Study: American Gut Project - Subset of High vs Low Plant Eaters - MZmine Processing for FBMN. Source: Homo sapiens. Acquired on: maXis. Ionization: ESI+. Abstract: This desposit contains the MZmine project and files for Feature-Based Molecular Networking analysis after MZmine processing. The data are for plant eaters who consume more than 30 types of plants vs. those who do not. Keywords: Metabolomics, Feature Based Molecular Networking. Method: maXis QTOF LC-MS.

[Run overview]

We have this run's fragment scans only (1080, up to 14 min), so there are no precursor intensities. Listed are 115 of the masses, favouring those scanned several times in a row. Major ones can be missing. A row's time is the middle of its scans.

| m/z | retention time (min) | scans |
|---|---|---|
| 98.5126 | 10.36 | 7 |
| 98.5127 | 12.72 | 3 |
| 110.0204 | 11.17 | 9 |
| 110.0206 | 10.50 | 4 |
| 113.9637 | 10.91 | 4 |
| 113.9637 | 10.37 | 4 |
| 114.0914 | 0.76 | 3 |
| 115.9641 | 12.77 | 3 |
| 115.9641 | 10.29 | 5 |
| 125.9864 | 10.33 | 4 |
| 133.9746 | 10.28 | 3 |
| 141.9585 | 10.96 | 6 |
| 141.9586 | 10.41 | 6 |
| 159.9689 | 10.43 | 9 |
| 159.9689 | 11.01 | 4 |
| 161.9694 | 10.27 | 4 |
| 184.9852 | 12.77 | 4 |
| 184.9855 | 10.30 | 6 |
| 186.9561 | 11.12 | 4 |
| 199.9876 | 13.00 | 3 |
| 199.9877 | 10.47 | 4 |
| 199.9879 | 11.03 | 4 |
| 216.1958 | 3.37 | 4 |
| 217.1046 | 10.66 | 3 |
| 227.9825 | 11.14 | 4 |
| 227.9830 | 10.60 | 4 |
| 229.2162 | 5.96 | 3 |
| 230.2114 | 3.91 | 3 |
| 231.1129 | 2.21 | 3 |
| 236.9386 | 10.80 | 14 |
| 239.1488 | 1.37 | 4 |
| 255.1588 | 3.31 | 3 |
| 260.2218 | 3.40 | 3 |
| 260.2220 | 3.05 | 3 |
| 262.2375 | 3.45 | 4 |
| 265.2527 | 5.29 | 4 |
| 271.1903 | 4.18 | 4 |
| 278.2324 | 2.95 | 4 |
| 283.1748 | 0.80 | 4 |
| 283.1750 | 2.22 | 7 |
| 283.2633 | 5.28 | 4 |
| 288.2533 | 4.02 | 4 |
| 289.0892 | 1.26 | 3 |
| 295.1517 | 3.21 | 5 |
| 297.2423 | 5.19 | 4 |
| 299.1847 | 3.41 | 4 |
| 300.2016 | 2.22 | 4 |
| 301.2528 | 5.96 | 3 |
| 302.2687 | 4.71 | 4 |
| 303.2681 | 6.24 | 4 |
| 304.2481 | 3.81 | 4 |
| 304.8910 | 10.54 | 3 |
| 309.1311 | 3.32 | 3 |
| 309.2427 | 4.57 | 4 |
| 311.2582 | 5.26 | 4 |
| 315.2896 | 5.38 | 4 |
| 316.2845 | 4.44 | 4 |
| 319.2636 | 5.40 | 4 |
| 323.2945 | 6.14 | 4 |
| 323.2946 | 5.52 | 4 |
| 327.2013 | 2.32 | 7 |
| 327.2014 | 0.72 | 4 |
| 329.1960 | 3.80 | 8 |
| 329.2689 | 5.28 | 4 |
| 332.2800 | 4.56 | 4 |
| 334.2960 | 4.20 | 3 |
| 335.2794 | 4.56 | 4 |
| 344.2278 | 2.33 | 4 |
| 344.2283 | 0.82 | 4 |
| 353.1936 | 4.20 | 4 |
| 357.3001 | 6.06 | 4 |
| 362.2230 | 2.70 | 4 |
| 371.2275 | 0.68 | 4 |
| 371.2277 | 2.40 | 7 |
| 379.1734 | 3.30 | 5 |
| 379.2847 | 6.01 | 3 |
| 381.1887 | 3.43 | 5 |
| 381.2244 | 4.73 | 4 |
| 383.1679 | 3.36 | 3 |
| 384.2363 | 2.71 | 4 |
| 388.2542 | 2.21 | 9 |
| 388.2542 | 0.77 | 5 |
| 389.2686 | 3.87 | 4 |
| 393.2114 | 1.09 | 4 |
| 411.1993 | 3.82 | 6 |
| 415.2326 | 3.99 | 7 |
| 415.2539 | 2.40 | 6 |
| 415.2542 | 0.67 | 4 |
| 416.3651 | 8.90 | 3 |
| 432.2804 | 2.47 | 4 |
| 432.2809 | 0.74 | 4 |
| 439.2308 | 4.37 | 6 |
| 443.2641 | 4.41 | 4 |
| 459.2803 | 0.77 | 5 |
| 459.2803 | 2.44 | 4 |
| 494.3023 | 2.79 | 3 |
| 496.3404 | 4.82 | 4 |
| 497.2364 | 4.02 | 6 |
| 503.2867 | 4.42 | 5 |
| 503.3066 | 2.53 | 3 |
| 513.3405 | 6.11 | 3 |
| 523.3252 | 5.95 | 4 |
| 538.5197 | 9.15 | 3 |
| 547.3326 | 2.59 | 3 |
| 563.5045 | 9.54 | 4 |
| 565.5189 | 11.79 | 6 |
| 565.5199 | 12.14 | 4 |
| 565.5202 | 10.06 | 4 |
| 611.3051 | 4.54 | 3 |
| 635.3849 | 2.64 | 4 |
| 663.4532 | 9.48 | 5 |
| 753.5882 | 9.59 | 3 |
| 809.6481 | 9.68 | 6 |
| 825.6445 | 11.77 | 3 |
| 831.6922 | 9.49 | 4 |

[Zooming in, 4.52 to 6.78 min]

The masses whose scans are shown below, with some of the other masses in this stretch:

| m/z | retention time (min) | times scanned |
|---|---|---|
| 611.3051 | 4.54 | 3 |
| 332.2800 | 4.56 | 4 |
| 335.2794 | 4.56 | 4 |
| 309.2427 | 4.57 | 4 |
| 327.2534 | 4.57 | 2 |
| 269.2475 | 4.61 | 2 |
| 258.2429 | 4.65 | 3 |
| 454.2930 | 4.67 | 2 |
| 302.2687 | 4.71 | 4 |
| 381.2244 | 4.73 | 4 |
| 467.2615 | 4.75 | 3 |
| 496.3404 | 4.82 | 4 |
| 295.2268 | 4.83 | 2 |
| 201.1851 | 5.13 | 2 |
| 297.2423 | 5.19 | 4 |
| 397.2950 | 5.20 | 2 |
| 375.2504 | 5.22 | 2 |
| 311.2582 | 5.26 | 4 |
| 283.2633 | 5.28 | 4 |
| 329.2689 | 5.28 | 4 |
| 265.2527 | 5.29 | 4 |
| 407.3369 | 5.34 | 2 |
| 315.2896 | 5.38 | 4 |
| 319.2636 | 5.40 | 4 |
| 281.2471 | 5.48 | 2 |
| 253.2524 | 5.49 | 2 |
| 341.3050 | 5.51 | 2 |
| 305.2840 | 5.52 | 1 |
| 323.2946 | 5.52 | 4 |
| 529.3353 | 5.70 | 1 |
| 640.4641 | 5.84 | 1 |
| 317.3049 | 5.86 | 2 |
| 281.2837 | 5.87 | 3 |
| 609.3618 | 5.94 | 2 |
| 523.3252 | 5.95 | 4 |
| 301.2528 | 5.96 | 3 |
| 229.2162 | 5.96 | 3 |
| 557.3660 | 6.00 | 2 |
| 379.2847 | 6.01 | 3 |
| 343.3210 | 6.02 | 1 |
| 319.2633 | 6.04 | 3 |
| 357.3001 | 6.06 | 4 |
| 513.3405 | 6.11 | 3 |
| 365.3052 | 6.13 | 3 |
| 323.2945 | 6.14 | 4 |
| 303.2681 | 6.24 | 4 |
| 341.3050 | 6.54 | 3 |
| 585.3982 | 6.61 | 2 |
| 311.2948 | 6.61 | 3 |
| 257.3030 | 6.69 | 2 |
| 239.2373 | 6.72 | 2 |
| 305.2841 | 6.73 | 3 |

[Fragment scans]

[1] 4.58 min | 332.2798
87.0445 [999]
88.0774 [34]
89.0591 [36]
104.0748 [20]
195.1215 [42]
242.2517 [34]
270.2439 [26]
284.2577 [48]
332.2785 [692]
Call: Best ion formula, uncertain: C18H38NO4+.
Fragment ions:
- m/z 332.2785 C18H38NO4+ (precursor)
- m/z 284.2577 C17H34NO2+ loss of CH4O2
- m/z 87.0445 C4H7O2+

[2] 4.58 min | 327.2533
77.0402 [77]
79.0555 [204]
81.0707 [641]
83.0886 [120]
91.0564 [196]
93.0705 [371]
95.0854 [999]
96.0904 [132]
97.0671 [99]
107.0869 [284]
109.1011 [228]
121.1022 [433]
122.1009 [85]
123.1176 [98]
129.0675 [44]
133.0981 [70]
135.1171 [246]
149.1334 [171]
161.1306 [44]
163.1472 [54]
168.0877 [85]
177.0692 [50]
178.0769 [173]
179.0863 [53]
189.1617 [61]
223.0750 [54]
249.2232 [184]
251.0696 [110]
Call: The ion is C19H35O4+. Another ion of the same compound would help confirm this.
Fragment ions:
- m/z 149.1334 C11H17+
- m/z 135.1171 C10H15+
- m/z 123.1176 C9H15+
- m/z 121.1022 C9H13+
- m/z 109.1011 C8H13+
- m/z 95.0854 C7H11+
- m/z 93.0705 C7H9+
- m/z 81.0707 C6H9+

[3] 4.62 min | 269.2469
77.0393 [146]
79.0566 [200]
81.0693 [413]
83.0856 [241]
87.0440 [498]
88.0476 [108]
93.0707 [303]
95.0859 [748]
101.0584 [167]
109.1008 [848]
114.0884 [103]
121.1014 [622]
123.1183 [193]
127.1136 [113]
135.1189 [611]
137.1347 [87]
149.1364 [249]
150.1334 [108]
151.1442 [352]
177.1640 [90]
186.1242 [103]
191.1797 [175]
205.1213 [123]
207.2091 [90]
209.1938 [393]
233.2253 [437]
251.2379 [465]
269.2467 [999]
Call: The ion is C17H33O2+.
Chance of each structure for C17H32O2 [M+H]+:
- CCC1(O)CCC2C(C)(C)CCCC2(C)C1CCO: 33%
- CC(C)C1C(O)CC2C(C)(C)CCCC2(C)C1CO: 7%
- CC(O)CC1C(C)(O)CCC2C(C)(C)CCCC21C: 4%
- something else: 56%
Fragment ions:
- m/z 269.2467 C17H33O2+ (precursor)
- m/z 251.2379 C17H31O+ loss of H2O
- m/z 191.1797 C14H23+
- m/z 121.1014 C9H13+
- m/z 109.1008 C8H13+
- m/z 95.0859 C7H11+
- m/z 93.0707 C7H9+
- m/z 87.0440 C4H7O2+
- m/z 83.0856 C6H11+
- m/z 81.0693 C6H9+
- m/z 77.0393 C6H5+

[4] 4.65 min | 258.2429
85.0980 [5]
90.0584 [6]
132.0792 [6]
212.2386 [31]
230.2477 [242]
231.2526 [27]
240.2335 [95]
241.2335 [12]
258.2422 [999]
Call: C15H32NO2+; most likely C15H31NO2 as [M+H]+. No structure assigned.
Fragment ions:
- m/z 258.2422 C15H32NO2+ (precursor)
- m/z 230.2477 C14H32NO+ loss of CO

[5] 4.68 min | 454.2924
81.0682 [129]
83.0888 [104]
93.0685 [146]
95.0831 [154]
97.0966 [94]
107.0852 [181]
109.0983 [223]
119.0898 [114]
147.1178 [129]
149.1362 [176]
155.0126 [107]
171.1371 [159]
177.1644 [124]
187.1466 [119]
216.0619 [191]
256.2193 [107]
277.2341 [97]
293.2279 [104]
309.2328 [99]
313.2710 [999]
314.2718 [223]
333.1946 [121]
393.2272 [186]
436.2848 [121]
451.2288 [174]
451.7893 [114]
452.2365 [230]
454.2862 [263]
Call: The ion is C21H45NO7P+.

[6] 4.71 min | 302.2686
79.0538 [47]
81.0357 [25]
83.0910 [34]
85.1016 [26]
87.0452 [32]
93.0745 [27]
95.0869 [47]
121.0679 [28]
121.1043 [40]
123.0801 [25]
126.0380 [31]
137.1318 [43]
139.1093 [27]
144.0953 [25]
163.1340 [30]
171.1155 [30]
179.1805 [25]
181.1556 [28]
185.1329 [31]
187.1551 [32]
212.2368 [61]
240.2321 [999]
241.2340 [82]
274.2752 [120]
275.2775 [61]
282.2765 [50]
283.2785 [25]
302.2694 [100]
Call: C17H36NO3+; most likely C17H35NO3 as [M+H]+. No structure assigned.
Fragment ions:
- m/z 302.2694 C17H36NO3+ (precursor)
- m/z 274.2752 C16H36NO2+ loss of CO
- m/z 240.2321 C15H30NO+ loss of C2H6O2
- m/z 212.2368 C14H30N+ loss of C3H6O3
- m/z 137.1318 C10H17+
- m/z 79.0538 C6H7+

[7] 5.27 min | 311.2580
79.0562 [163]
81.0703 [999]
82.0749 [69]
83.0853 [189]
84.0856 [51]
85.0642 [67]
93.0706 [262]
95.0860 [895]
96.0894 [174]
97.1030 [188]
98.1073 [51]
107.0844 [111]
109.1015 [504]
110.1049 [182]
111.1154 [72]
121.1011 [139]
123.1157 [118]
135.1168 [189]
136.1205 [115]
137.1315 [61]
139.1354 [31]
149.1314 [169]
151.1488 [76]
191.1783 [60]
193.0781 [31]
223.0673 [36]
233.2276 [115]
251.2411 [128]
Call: The ion is C19H35O3+. Likely class: Fatty Acyls.
Fragment ions:
- m/z 151.1488 C11H19+
- m/z 135.1168 C10H15+
- m/z 121.1011 C9H13+
- m/z 109.1015 C8H13+
- m/z 95.0860 C7H11+
- m/z 93.0706 C7H9+
- m/z 85.0642 C5H9O+
- m/z 83.0853 C6H11+
- m/z 81.0703 C6H9+

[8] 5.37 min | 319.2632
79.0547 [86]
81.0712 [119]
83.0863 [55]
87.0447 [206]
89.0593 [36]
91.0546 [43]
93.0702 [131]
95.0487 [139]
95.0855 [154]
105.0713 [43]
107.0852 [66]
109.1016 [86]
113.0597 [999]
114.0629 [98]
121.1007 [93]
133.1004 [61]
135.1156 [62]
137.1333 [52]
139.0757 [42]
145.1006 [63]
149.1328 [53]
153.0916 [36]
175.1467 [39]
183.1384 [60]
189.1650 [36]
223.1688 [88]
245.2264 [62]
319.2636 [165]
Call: The ion is C21H35O2+.
Fragment ions:
- m/z 319.2636 C21H35O2+ (precursor)
- m/z 245.2264 C18H29+ loss of C3H6O2
- m/z 223.1688 C14H23O2+ loss of C7H12
- m/z 183.1384 C11H19O2+
- m/z 149.1328 C11H17+
- m/z 145.1006 C11H13+
- m/z 139.0757 C8H11O2+
- m/z 137.1333 C10H17+
- m/z 133.1004 C10H13+
- m/z 121.1007 C9H13+
- m/z 113.0597 C6H9O2+
- m/z 109.1016 C8H13+
- m/z 107.0852 C8H11+
- m/z 95.0855 C7H11+
- m/z 95.0487 C6H7O+
- m/z 93.0702 C7H9+
- m/z 91.0546 C7H7+
- m/z 87.0447 C4H7O2+
- m/z 83.0863 C6H11+
- m/z 79.0547 C6H7+

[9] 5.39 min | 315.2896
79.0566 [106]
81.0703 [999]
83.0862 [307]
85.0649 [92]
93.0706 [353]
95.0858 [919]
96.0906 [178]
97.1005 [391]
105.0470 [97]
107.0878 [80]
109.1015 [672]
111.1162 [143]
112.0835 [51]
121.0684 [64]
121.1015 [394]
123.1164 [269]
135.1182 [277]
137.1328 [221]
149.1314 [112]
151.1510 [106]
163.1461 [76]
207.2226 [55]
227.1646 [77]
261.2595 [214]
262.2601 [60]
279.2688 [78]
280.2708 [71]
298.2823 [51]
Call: C19H39O3+; most likely C19H38O3 as [M+H]+. No structure assigned.
Fragment ions:
- m/z 279.2688 C19H35O+ loss of 2 H2O
- m/z 137.1328 C10H17+
- m/z 123.1164 C9H15+
- m/z 121.1015 C9H13+
- m/z 111.1162 C8H15+
- m/z 109.1015 C8H13+
- m/z 97.1005 C7H13+
- m/z 95.0858 C7H11+
- m/z 93.0706 C7H9+
- m/z 85.0649 C5H9O+
- m/z 83.0862 C6H11+
- m/z 81.0703 C6H9+

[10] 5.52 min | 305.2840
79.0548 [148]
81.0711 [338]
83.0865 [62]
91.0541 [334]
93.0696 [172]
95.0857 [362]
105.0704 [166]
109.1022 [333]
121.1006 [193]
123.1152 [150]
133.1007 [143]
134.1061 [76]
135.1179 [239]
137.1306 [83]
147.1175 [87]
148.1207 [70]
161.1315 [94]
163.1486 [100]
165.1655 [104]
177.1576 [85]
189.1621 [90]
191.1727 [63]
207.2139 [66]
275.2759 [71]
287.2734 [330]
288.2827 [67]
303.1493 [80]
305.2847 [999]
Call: The ion is C21H37O+.
Fragment ions:
- m/z 305.2847 C21H37O+ (precursor)
- m/z 287.2734 C21H35+ loss of H2O
- m/z 163.1486 C12H19+
- m/z 147.1175 C11H15+
- m/z 135.1179 C10H15+
- m/z 133.1007 C10H13+
- m/z 121.1006 C9H13+
- m/z 109.1022 C8H13+
- m/z 105.0704 C8H9+
- m/z 95.0857 C7H11+
- m/z 93.0696 C7H9+
- m/z 91.0541 C7H7+
- m/z 83.0865 C6H11+
- m/z 79.0548 C6H7+

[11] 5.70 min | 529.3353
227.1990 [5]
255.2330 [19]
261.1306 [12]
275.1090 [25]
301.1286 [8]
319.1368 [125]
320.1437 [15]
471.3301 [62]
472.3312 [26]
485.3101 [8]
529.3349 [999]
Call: C26H50NaO9+; most likely C26H50O9 as [M+Na]+. No structure assigned.
Chance of each structure for C26H50O9 [M+Na]+:
- CCCCCCCCCCCCCC(=O)OCCOCCOCCOCCOCCOCC(=O)O (in silico): 21%
- something else: 79%
Fragment ions:
- m/z 529.3349 C26H50NaO9+ (precursor)
- m/z 471.3301 C24H48NaO7+ loss of C2H2O2
- m/z 319.1368 C12H24NaO8+
- m/z 261.1306 C10H22NaO6+
- m/z 255.2330 C16H31O2+

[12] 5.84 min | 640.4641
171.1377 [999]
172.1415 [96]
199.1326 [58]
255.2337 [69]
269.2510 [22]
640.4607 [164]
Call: C32H66NO11+; most likely C32H62O11 as [M+NH4]+. No structure assigned.
Chance of each structure for C32H62O11 [M+NH4]+:
- CCCCCCCC(=O)OCCOCCOCCOCCOCCOCCOCCOCCOC(=O)CCCCCCC: 49%
- CCCCCCCC(=O)OCCOCCOCCOCCOCCOCCOCCOCCOC(=O)C(CC)CCCC: 5%
- something else: 46%
Fragment ions:
- m/z 640.4607 C32H66NO11+ (precursor)
- m/z 199.1326 C11H19O3+
- m/z 171.1377 C10H19O2+

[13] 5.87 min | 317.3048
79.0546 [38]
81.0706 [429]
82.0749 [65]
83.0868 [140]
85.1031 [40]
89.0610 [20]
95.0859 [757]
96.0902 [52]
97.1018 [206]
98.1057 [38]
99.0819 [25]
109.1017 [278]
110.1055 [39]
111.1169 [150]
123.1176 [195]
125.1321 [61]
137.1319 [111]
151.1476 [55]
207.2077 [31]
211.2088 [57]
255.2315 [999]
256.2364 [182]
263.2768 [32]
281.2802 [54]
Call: C19H41O3+; most likely C19H40O3 as [M+H]+. No structure assigned. Likely class: Fatty Acyls.
Fragment ions:
- m/z 255.2315 C16H31O2+
- m/z 151.1476 C11H19+
- m/z 137.1319 C10H17+
- m/z 125.1321 C9H17+
- m/z 123.1176 C9H15+
- m/z 111.1169 C8H15+
- m/z 109.1017 C8H13+
- m/z 97.1018 C7H13+
- m/z 95.0859 C7H11+
- m/z 81.0706 C6H9+

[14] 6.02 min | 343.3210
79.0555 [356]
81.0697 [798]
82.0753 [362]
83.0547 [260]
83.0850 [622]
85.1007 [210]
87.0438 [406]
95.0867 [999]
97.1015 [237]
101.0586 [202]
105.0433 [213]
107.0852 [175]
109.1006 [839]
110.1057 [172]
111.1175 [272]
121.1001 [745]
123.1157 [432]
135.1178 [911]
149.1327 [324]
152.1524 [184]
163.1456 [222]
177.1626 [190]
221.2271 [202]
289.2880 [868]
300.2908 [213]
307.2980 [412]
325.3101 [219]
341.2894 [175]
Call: Best ion formula, uncertain: C21H43O3+. Another ion of the same compound would help confirm this.

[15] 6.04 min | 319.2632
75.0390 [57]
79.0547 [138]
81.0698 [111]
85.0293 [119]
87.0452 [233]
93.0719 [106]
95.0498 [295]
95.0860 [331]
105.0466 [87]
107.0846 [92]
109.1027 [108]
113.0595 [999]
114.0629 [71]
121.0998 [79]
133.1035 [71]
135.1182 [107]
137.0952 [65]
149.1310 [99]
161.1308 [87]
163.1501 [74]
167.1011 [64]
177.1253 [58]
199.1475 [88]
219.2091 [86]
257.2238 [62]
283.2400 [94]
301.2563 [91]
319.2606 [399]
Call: Best ion formula, uncertain: C21H35O2+. A better scan would help confirm this.
Chance of each structure for C21H34O2 [M+H]+:
- 3alpha-hydroxy-5alpha-pregnan-20-one, CC(=O)C1CCC2C3CCC4CC(O)CCC4(C)C3CCC12C: 15%
- 5alpha-pregnan-20beta-ol-3-one, CC(O)C1CCC2C3CCC4CC(=O)CCC4(C)C3CCC12C: 3%
- something else: 82%
Fragment ions:
- m/z 319.2606 C21H35O2+ (precursor)
- m/z 113.0595 C6H9O2+
- m/z 107.0846 C8H11+
- m/z 95.0860 C7H11+
- m/z 95.0498 C6H7O+
- m/z 85.0293 C4H5O2+
- m/z 81.0698 C6H9+
- m/z 79.0547 C6H7+

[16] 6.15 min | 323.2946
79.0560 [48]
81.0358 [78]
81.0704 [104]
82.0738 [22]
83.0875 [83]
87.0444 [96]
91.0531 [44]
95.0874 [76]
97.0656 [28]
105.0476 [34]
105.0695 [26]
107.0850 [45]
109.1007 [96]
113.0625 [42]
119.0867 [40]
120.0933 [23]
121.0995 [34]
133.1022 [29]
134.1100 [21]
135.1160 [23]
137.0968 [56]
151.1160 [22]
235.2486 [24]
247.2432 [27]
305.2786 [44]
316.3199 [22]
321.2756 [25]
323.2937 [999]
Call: The ion is C21H39O2+. A better scan would help confirm this.

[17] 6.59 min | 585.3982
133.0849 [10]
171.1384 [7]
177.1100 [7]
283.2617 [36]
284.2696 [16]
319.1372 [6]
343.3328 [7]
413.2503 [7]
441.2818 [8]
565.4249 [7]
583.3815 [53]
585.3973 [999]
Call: C30H58NaO9+; most likely C30H58O9 as [M+Na]+. No structure assigned.

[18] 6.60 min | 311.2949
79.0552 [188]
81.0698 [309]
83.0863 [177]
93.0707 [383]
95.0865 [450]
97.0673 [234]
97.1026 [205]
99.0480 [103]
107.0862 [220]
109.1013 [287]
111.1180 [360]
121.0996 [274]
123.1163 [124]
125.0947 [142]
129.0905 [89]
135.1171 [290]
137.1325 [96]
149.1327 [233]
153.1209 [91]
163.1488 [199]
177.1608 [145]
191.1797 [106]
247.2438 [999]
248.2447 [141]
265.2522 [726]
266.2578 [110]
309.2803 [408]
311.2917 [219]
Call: The ion is C20H39O2+.
Fragment ions:
- m/z 311.2917 C20H39O2+ (precursor)
- m/z 265.2522 C18H33O+ loss of C2H6O
- m/z 163.1488 C12H19+
- m/z 149.1327 C11H17+
- m/z 137.1325 C10H17+
- m/z 135.1171 C10H15+
- m/z 129.0905 C7H13O2+
- m/z 123.1163 C9H15+
- m/z 109.1013 C8H13+
- m/z 107.0862 C8H11+
- m/z 95.0865 C7H11+
- m/z 93.0707 C7H9+
- m/z 83.0863 C6H11+
- m/z 81.0698 C6H9+
- m/z 79.0552 C6H7+

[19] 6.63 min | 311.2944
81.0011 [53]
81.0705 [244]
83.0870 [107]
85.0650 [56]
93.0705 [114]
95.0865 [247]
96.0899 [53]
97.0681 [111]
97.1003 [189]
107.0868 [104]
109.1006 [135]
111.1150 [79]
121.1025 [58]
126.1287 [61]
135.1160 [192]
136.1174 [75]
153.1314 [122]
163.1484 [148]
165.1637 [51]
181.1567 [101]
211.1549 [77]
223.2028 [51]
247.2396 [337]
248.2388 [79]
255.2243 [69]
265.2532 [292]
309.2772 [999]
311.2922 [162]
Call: The ion is C20H39O2+.

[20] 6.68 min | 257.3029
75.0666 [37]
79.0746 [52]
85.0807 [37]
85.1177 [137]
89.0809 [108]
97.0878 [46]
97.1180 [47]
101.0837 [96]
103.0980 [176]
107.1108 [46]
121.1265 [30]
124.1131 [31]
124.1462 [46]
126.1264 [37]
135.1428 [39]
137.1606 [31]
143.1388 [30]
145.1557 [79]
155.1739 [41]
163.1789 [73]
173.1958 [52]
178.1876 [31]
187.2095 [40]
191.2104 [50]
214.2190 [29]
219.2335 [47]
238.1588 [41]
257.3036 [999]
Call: No confident formula. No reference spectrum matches.

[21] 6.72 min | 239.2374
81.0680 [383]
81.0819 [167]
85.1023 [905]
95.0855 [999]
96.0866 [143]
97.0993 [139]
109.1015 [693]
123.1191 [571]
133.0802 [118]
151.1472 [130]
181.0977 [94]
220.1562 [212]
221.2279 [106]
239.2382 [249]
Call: Losses from the precursor: H2O to 221.2279. Small ions: 109.1015 C8H13+, 95.0855 C7H11+. No confident formula. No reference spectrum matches.

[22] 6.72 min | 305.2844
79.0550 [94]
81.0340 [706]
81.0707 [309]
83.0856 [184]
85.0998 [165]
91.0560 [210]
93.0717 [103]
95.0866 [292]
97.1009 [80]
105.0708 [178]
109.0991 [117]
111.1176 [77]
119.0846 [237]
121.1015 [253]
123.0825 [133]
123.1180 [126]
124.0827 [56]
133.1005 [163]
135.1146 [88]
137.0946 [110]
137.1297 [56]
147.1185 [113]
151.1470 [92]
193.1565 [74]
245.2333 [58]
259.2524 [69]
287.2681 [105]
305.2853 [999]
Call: Best ion formula, uncertain: C21H37O+.
Fragment ions:
- m/z 305.2853 C21H37O+ (precursor)
- m/z 133.1005 C10H13+
- m/z 121.1015 C9H13+
- m/z 111.1176 C8H15+
- m/z 105.0708 C8H9+
- m/z 97.1009 C7H13+
- m/z 83.0856 C6H11+
- m/z 81.0707 C6H9+
- m/z 81.0340 C5H5O+
- m/z 79.0550 C6H7+

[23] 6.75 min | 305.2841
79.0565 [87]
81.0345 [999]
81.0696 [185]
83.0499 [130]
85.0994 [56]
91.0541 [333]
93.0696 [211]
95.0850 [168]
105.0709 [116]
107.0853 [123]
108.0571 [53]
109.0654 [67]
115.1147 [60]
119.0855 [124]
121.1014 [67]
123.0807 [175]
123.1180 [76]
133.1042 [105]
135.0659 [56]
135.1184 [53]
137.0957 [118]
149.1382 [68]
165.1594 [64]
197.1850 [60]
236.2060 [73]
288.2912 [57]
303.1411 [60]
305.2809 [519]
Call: Small ions: 123.0807 C8H11O+, 121.1014 C9H13+, 119.0855 C9H11+, 109.0654 C7H9O+, 107.0853 C8H11+, 93.0696 C7H9+, 91.0541 C7H7+, 81.0696 C6H9+. No confident formula. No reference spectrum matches.

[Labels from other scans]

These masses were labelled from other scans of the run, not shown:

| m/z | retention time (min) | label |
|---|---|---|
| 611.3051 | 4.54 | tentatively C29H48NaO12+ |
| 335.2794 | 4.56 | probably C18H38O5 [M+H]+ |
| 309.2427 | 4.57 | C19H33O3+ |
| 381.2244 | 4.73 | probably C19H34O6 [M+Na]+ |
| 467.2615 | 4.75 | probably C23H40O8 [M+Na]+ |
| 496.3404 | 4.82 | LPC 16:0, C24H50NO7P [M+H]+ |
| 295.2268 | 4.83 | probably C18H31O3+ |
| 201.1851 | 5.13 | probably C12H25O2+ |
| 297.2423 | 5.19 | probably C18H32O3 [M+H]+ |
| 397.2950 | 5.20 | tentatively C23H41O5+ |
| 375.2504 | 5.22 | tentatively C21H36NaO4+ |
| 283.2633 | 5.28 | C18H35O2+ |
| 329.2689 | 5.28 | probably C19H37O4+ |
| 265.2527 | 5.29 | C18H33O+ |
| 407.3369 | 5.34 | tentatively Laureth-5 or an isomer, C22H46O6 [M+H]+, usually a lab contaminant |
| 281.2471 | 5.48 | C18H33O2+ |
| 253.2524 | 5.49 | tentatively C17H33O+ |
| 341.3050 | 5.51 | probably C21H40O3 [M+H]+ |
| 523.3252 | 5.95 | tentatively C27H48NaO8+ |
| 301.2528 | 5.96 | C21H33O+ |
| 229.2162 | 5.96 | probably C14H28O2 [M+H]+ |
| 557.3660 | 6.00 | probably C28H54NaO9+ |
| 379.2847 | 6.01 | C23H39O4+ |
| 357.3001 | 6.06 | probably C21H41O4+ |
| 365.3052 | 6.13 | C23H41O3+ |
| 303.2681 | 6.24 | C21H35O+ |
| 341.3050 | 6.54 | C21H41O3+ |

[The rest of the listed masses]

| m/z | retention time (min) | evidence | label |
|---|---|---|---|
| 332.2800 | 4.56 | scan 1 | tentatively C18H38NO4+ |
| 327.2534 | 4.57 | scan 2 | probably C19H35O4+ |
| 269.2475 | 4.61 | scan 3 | C17H33O2+ |
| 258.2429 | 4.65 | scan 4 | probably C15H31NO2 [M+H]+ |
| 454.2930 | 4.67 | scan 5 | probably C21H45NO7P+ |
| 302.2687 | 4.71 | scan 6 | probably C17H35NO3 [M+H]+ |
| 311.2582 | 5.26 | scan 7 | C19H35O3+ |
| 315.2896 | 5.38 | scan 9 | probably C19H38O3 [M+H]+ |
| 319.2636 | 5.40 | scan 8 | C21H35O2+ |
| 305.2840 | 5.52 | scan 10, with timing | probably [M+H-2H2O]+ of the molecule that gives 341.3050 (C21H40O3) |
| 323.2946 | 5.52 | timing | probably [M+H-H2O]+ of the molecule that gives 341.3050 (C21H40O3) |
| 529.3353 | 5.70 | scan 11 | probably C26H50O9 [M+Na]+ |
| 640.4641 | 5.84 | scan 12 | probably C32H62O11 [M+NH4]+ |
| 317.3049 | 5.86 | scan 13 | probably C19H40O3 [M+H]+ |
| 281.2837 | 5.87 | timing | probably [M+H-2H2O]+ of the molecule that gives 317.3049 (C19H40O3) |
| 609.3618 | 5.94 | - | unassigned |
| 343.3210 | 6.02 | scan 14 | tentatively C21H43O3+ |
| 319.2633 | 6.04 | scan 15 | tentatively C21H35O2+ |
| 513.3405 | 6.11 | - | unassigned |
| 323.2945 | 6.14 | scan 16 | probably C21H39O2+ |
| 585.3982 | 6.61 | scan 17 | probably C30H58O9 [M+Na]+ |
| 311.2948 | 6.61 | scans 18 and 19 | C20H39O2+ |
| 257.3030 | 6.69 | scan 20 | unassigned |
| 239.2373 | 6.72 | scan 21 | unassigned |
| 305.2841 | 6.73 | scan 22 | tentatively C21H37O+ |

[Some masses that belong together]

- At 5.51 min, 3 masses probably come from one molecule, C21H40O3: 341.3050 [M+H]+, 323.2946 [M+H-H2O]+ and 305.2840 [M+H-2H2O]+.
- At 5.86 min, 2 masses probably come from one molecule, C19H40O3: 317.3049 [M+H]+ and 281.2837 [M+H-2H2O]+.